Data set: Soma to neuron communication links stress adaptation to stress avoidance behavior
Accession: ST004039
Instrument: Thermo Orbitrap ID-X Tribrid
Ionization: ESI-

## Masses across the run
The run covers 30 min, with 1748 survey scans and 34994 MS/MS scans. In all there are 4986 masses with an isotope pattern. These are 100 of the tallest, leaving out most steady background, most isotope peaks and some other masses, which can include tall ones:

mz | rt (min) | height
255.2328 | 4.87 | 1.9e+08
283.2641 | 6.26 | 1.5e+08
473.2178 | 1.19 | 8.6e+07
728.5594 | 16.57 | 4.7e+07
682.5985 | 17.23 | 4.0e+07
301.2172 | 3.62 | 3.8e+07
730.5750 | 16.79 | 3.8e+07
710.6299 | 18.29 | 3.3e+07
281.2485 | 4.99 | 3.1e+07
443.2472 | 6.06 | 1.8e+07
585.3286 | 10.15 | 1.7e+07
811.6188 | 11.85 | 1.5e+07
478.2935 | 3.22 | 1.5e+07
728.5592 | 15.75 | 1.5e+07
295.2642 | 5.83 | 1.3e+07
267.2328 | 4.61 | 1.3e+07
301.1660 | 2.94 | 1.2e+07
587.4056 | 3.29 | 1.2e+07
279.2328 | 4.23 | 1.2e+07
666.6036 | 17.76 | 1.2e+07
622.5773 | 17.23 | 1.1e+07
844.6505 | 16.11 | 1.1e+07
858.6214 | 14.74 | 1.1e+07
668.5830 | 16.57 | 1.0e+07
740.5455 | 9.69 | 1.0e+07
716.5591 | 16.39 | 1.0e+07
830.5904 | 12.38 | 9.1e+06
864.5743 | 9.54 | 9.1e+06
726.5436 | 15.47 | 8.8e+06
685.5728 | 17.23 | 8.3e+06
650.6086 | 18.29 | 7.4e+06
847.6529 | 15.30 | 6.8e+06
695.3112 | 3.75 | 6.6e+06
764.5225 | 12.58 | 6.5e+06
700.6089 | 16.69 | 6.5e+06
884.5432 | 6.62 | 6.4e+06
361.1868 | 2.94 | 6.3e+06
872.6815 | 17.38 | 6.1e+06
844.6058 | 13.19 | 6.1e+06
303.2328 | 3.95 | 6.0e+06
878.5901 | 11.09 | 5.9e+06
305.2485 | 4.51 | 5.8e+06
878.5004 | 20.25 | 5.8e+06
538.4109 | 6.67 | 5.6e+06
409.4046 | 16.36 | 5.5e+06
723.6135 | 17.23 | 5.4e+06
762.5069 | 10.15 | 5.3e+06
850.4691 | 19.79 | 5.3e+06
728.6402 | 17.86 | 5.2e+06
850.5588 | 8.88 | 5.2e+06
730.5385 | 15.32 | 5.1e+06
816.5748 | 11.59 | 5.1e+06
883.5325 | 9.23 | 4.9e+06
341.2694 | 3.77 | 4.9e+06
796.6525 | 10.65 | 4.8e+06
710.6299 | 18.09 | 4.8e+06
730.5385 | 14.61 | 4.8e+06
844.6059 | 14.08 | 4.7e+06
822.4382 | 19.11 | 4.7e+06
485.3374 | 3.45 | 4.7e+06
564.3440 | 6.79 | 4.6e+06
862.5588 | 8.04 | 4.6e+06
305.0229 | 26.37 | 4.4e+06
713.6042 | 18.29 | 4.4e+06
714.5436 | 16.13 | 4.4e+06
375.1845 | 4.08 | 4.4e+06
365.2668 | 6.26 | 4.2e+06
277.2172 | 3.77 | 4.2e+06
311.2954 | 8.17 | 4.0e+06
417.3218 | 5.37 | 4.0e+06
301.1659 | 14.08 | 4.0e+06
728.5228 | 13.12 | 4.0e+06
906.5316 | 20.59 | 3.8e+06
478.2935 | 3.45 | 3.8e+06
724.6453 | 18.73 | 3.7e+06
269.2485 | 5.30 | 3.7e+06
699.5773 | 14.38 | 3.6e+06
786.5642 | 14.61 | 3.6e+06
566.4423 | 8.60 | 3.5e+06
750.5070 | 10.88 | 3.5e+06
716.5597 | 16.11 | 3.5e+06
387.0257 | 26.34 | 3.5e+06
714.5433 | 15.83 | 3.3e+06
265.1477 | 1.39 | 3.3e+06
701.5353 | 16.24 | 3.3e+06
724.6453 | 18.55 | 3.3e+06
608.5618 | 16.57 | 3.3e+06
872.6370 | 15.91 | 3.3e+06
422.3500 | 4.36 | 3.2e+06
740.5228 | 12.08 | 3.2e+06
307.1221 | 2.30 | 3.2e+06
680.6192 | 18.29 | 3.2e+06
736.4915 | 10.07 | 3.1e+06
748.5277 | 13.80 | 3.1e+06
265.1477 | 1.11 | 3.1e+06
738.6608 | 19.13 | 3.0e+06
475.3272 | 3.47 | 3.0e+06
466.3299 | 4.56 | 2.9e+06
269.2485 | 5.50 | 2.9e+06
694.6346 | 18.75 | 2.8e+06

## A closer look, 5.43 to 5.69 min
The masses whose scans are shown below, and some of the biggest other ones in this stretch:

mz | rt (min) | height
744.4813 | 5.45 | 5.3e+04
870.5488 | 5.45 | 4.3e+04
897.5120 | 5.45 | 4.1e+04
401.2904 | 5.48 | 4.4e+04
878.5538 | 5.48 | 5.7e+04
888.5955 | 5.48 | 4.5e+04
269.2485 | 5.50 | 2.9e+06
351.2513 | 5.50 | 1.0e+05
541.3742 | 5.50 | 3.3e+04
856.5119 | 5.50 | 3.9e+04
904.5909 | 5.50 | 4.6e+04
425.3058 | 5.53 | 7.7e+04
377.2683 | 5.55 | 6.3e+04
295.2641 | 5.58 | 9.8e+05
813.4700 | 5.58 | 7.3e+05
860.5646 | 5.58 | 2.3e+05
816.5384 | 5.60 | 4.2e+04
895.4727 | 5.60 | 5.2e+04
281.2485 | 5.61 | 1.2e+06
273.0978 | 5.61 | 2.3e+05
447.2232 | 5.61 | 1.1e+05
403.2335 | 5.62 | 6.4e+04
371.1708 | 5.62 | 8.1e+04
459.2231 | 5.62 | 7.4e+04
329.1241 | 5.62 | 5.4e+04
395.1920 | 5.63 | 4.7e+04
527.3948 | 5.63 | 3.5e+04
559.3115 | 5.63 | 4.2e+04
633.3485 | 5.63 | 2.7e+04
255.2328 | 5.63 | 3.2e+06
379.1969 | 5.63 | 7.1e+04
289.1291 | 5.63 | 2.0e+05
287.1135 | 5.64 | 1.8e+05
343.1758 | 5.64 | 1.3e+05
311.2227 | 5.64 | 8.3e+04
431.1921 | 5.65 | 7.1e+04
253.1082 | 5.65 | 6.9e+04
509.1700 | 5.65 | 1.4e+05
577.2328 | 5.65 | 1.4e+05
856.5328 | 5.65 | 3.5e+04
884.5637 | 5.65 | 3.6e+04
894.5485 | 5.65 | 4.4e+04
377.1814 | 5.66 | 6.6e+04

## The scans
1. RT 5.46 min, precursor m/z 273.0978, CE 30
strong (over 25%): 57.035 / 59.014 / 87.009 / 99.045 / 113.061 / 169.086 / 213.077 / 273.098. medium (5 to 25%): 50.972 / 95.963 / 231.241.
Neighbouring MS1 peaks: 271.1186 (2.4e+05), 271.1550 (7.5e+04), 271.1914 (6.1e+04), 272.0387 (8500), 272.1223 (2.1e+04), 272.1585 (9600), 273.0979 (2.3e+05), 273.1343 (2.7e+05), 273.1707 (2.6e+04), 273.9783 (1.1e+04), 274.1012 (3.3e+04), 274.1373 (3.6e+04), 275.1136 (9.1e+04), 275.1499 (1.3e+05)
The ion is C12H17O7-.
Fragment ions:
- 57.035 C3H5O-
- 59.014 C2H3O2-
- 87.009 C3H3O3- (loss of C9H14O4)
- 99.045 C5H7O2- (loss of C7H10O5)
- 113.061 C6H9O2- (loss of C6H8O5)
- 213.077 C10H13O5- (loss of C2H4O2)
- 273.098 C12H17O7- precursor

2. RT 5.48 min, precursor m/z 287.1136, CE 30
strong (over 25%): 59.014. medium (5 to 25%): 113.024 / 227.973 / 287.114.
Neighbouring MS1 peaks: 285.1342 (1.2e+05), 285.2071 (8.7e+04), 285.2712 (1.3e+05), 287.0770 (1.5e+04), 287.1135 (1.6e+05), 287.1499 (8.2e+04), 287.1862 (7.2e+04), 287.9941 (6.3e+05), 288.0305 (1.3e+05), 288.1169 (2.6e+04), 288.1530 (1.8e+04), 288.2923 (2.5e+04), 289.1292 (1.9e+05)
The ion is C13H19O7-. This scan alone may not settle the call. The spectrum may be mixed.
Fragment ions:
- 59.014 C2H3O2-
- 113.024 C5H5O3- (loss of C8H14O4)
- 287.114 C13H19O7- precursor

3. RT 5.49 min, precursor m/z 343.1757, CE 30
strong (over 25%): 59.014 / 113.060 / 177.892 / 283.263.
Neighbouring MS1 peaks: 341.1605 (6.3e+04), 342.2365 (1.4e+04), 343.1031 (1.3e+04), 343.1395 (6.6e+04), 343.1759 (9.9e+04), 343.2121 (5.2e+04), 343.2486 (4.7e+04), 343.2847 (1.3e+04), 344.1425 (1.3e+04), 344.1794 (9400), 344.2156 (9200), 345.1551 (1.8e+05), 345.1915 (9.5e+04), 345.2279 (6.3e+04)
The ion is C17H27O7-.
Fragment ions:
- 59.014 C2H3O2-
- 113.060 C6H9O2-

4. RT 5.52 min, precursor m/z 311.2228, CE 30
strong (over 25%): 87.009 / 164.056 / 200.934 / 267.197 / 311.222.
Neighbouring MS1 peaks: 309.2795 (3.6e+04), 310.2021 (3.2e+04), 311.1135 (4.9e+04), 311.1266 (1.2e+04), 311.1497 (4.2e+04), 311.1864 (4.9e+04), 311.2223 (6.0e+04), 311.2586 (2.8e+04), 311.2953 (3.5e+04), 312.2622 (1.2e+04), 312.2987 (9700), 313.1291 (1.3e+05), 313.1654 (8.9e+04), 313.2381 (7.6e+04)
The ion is C18H31O4-. This scan alone may not settle the call. The spectrum may be mixed.
Fragment ions:
- 87.009 C3H3O3-
- 267.197 C16H27O3- (loss of C2H4O)
- 311.222 C18H31O4- precursor

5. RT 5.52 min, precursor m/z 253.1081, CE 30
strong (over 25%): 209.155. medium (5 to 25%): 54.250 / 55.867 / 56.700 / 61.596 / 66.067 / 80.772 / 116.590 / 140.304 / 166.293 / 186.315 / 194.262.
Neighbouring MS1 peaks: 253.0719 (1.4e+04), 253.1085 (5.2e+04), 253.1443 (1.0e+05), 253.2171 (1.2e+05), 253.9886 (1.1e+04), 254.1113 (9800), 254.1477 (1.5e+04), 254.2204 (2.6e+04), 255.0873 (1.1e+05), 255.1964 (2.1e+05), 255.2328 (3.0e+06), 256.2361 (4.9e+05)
Best ion formula, uncertain: C13H17O5-. Another ion of the same compound would help confirm this. Much of the strong signal is not assigned to this ion. The spectrum may be mixed.

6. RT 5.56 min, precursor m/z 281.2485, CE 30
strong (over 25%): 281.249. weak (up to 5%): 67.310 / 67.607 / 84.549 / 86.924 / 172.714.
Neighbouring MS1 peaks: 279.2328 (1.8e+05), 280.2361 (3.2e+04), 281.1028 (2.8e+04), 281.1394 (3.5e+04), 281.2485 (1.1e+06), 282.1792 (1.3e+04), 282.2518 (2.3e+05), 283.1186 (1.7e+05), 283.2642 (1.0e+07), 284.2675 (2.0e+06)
Best ion formula, uncertain: C18H33O2-. Another ion of the same compound would help confirm this.

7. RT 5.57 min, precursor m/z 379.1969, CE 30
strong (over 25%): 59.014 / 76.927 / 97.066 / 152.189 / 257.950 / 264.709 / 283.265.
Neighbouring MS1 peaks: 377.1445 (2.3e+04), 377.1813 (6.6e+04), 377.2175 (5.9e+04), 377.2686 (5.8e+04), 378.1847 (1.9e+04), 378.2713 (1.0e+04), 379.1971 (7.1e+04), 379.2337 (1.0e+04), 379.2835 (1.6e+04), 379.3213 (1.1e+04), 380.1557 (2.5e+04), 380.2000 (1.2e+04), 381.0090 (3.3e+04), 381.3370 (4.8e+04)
Best ion formula, uncertain: C17H31O9-. Another ion of the same compound would help confirm this. Much of the strong signal is not assigned to this ion.

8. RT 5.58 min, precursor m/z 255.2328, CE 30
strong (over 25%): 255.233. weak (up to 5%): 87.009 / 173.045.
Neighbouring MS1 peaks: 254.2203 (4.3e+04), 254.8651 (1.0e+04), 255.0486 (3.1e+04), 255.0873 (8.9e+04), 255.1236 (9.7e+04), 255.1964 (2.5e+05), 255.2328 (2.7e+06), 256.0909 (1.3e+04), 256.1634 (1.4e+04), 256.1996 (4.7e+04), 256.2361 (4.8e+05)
Best ion formula, uncertain: C16H31O2-. This scan alone may not settle the call.

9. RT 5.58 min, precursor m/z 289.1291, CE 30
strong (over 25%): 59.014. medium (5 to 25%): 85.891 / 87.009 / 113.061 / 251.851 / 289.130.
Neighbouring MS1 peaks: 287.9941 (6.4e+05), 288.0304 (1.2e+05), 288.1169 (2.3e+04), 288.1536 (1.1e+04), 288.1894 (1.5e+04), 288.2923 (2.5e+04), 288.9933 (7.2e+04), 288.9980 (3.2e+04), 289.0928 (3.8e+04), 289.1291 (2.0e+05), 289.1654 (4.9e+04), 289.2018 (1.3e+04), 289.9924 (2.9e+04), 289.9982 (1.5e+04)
Best ion formula, uncertain: C13H21O7-. The spectrum may be mixed.
Fragment ions:
- 59.014 C2H3O2-
- 87.009 C3H3O3-
- 113.061 C6H9O2- (loss of C7H12O5)
- 289.130 C13H21O7- precursor

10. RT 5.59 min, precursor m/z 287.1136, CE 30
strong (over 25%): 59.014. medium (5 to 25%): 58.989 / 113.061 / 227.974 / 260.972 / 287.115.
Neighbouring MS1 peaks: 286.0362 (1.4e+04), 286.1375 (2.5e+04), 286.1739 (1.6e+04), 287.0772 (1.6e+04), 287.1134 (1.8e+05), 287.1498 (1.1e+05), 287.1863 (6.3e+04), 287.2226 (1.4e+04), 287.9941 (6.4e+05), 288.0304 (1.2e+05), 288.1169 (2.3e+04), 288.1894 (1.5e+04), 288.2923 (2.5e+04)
The ion is C13H19O7-.
Fragment ions:
- 59.014 C2H3O2-
- 113.061 C6H9O2- (loss of C7H10O5)
- 287.115 C13H19O7- precursor

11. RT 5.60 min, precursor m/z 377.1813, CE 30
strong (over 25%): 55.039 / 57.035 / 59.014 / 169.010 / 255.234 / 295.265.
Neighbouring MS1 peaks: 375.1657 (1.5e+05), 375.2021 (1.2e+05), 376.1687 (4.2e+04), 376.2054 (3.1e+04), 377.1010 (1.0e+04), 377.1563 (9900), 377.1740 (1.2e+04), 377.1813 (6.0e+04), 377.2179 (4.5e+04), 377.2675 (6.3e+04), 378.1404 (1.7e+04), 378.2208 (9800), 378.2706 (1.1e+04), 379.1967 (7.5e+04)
Best ion formula, uncertain: C17H29O9-. This scan alone may not settle the call. Much of the strong signal is not assigned to this ion. The spectrum may be mixed.

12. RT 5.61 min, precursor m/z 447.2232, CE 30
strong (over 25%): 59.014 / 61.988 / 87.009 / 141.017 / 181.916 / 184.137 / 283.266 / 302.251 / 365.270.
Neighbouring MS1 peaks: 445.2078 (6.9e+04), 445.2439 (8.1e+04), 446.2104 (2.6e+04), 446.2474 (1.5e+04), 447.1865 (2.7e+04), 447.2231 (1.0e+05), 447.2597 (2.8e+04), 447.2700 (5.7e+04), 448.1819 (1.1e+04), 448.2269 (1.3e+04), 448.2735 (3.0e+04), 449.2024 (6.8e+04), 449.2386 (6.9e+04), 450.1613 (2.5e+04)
Best ion formula, uncertain: C21H35O10-. This scan alone may not settle the call. The spectrum may be mixed.

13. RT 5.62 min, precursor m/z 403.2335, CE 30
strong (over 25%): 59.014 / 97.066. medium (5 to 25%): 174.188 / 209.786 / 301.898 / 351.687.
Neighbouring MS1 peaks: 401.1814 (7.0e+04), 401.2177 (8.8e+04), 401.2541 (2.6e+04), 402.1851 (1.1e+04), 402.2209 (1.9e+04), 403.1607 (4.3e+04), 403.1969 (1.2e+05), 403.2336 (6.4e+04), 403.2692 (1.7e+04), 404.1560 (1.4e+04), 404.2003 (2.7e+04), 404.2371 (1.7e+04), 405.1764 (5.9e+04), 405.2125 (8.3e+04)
Best ion formula, uncertain: C20H35O8-. The spectrum may be mixed.
Fragment ions:
- 59.014 C2H3O2-
- 97.066 C6H9O-

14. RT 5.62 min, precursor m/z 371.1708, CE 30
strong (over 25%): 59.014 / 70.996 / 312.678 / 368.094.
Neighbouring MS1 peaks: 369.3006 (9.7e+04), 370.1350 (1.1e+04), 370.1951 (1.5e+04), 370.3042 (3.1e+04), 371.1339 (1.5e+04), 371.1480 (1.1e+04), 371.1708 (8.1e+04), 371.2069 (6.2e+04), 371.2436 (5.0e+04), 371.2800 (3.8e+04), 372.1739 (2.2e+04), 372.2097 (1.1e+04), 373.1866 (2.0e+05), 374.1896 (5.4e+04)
Best ion formula, uncertain: C18H27O8-. Much of the strong signal is not assigned to this ion. The spectrum may be mixed.

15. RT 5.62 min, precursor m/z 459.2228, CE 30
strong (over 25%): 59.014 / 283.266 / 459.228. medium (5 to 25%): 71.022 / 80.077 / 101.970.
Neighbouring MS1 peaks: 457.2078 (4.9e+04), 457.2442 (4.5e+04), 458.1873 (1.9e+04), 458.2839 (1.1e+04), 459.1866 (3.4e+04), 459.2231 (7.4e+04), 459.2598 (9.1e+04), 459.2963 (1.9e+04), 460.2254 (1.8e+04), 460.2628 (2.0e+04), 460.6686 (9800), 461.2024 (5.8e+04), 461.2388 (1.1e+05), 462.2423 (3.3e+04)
Best ion formula, uncertain: C22H35O10-. This scan alone may not settle the call. The spectrum may be mixed.

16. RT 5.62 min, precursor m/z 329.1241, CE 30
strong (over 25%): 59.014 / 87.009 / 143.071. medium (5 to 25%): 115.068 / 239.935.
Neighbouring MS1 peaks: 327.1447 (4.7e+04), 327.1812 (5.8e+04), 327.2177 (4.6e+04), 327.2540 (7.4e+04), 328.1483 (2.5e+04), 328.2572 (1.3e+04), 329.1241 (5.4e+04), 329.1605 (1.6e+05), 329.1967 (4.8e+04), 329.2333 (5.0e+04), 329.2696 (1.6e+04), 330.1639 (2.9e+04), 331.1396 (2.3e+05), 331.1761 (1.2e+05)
Best ion formula, uncertain: C15H21O8-. This scan alone may not settle the call. The spectrum may be mixed.
Fragment ions:
- 59.014 C2H3O2-
- 87.009 C3H3O3-
- 143.071 C7H11O3- (loss of C8H10O5)

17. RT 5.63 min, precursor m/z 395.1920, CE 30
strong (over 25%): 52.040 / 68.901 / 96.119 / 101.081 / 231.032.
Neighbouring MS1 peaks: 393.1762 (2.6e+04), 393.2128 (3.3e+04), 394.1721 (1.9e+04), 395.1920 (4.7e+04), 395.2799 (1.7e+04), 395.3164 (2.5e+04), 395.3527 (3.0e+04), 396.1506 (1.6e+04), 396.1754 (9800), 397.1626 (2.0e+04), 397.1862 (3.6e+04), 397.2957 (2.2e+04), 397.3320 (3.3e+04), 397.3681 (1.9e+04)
Best ion formula, uncertain: C17H31O10-. Another ion of the same compound would help confirm this. Much of the strong signal is not assigned to this ion. The spectrum may be mixed.

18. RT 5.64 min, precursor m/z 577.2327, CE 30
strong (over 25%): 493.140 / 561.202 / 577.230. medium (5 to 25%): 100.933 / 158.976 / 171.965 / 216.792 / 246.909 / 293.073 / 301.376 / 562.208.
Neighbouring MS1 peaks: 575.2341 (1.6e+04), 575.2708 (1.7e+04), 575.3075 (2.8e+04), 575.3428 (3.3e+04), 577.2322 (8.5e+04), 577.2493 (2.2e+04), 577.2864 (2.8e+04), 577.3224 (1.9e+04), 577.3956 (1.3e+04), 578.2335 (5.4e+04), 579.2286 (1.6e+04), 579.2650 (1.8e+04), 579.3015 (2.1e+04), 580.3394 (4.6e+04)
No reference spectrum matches. Tentative formulas, best first: C26H41O12S-, score 0.25.

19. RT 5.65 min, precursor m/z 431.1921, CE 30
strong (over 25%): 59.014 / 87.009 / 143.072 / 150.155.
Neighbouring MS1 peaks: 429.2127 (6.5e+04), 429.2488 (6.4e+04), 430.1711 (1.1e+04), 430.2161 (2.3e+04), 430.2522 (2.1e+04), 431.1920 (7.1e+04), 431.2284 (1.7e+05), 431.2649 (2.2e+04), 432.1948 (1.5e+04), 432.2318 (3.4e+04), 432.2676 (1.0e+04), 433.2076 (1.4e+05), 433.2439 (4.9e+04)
Best ion formula, uncertain: C20H31O10-. The spectrum may be mixed.
Fragment ions:
- 59.014 C2H3O2-
- 87.009 C3H3O3-
- 143.072 C7H11O3-

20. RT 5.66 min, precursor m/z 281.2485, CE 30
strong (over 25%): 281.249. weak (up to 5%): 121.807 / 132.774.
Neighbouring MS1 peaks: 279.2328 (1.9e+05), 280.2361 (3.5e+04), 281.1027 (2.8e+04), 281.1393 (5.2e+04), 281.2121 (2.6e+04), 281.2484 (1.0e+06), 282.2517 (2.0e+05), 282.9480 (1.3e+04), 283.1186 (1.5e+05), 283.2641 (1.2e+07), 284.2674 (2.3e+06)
Best ion formula, uncertain: C18H33O2-. This scan alone may not settle the call.

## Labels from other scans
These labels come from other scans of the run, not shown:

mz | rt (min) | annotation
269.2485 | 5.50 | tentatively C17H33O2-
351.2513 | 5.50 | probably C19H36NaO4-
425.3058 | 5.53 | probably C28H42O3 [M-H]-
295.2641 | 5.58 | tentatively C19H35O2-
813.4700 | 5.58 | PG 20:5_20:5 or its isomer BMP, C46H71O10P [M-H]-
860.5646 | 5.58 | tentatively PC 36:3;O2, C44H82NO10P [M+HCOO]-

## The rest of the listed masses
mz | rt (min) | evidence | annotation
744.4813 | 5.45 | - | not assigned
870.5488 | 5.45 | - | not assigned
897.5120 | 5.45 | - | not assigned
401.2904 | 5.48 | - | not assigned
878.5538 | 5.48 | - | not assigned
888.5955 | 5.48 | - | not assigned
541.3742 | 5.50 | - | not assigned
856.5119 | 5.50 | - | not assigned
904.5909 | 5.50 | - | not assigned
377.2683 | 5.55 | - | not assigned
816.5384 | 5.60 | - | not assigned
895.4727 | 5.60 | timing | probably [M-H+CH3COONa]- of the molecule that gives 813.4700 (PG 20:5_20:5 or its isomer BMP)
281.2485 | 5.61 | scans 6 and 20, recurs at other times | tentatively C18H33O2- (perhaps background, or a peak's tail)
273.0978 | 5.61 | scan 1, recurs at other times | C12H17O7- (perhaps background, or a peak's tail)
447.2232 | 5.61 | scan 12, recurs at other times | tentatively C21H35O10- (the spectrum may be mixed) (perhaps background, or a peak's tail)
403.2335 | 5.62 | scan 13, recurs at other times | tentatively C20H35O8- (the spectrum may be mixed) (perhaps background, or a peak's tail)
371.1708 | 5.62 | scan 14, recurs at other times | tentatively C18H27O8- (the spectrum may be mixed) (perhaps background, or a peak's tail)
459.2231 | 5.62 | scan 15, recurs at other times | tentatively C22H35O10- (the spectrum may be mixed) (perhaps background, or a peak's tail)
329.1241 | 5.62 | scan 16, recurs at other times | tentatively C15H21O8- (the spectrum may be mixed) (perhaps background, or a peak's tail)
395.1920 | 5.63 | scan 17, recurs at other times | tentatively C17H31O10- (the spectrum may be mixed) (perhaps background, or a peak's tail)
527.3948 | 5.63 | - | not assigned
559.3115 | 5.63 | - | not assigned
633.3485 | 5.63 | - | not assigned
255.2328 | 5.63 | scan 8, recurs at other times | tentatively C16H31O2- (perhaps background, or a peak's tail)
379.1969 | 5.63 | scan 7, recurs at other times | tentatively C17H31O9- (the spectrum may be mixed) (perhaps background, or a peak's tail)
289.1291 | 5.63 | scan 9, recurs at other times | tentatively C13H21O7- (the spectrum may be mixed) (perhaps background, or a peak's tail)
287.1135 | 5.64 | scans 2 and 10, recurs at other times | probably C13H19O7- (the spectrum may be mixed) (perhaps background, or a peak's tail)
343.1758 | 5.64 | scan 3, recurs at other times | C17H27O7- (perhaps background, or a peak's tail)
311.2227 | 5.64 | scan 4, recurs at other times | probably C18H31O4- (the spectrum may be mixed) (perhaps background, or a peak's tail)
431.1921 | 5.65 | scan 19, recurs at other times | tentatively C20H31O10- (the spectrum may be mixed) (perhaps background, or a peak's tail)
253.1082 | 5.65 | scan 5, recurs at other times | tentatively C13H17O5- (the spectrum may be mixed) (perhaps background, or a peak's tail)
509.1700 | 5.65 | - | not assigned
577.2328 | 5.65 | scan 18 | not assigned
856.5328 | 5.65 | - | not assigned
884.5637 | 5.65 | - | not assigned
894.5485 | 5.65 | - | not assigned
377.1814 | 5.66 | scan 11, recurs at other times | tentatively C17H29O9- (the spectrum may be mixed) (perhaps background, or a peak's tail)

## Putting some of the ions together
- At 5.58 min, 2 masses probably come from one molecule, PG 20:5_20:5 or its isomer BMP (C46H71O10P): 813.4700 [M-H]- and 895.4727 [M-H+CH3COONa]-.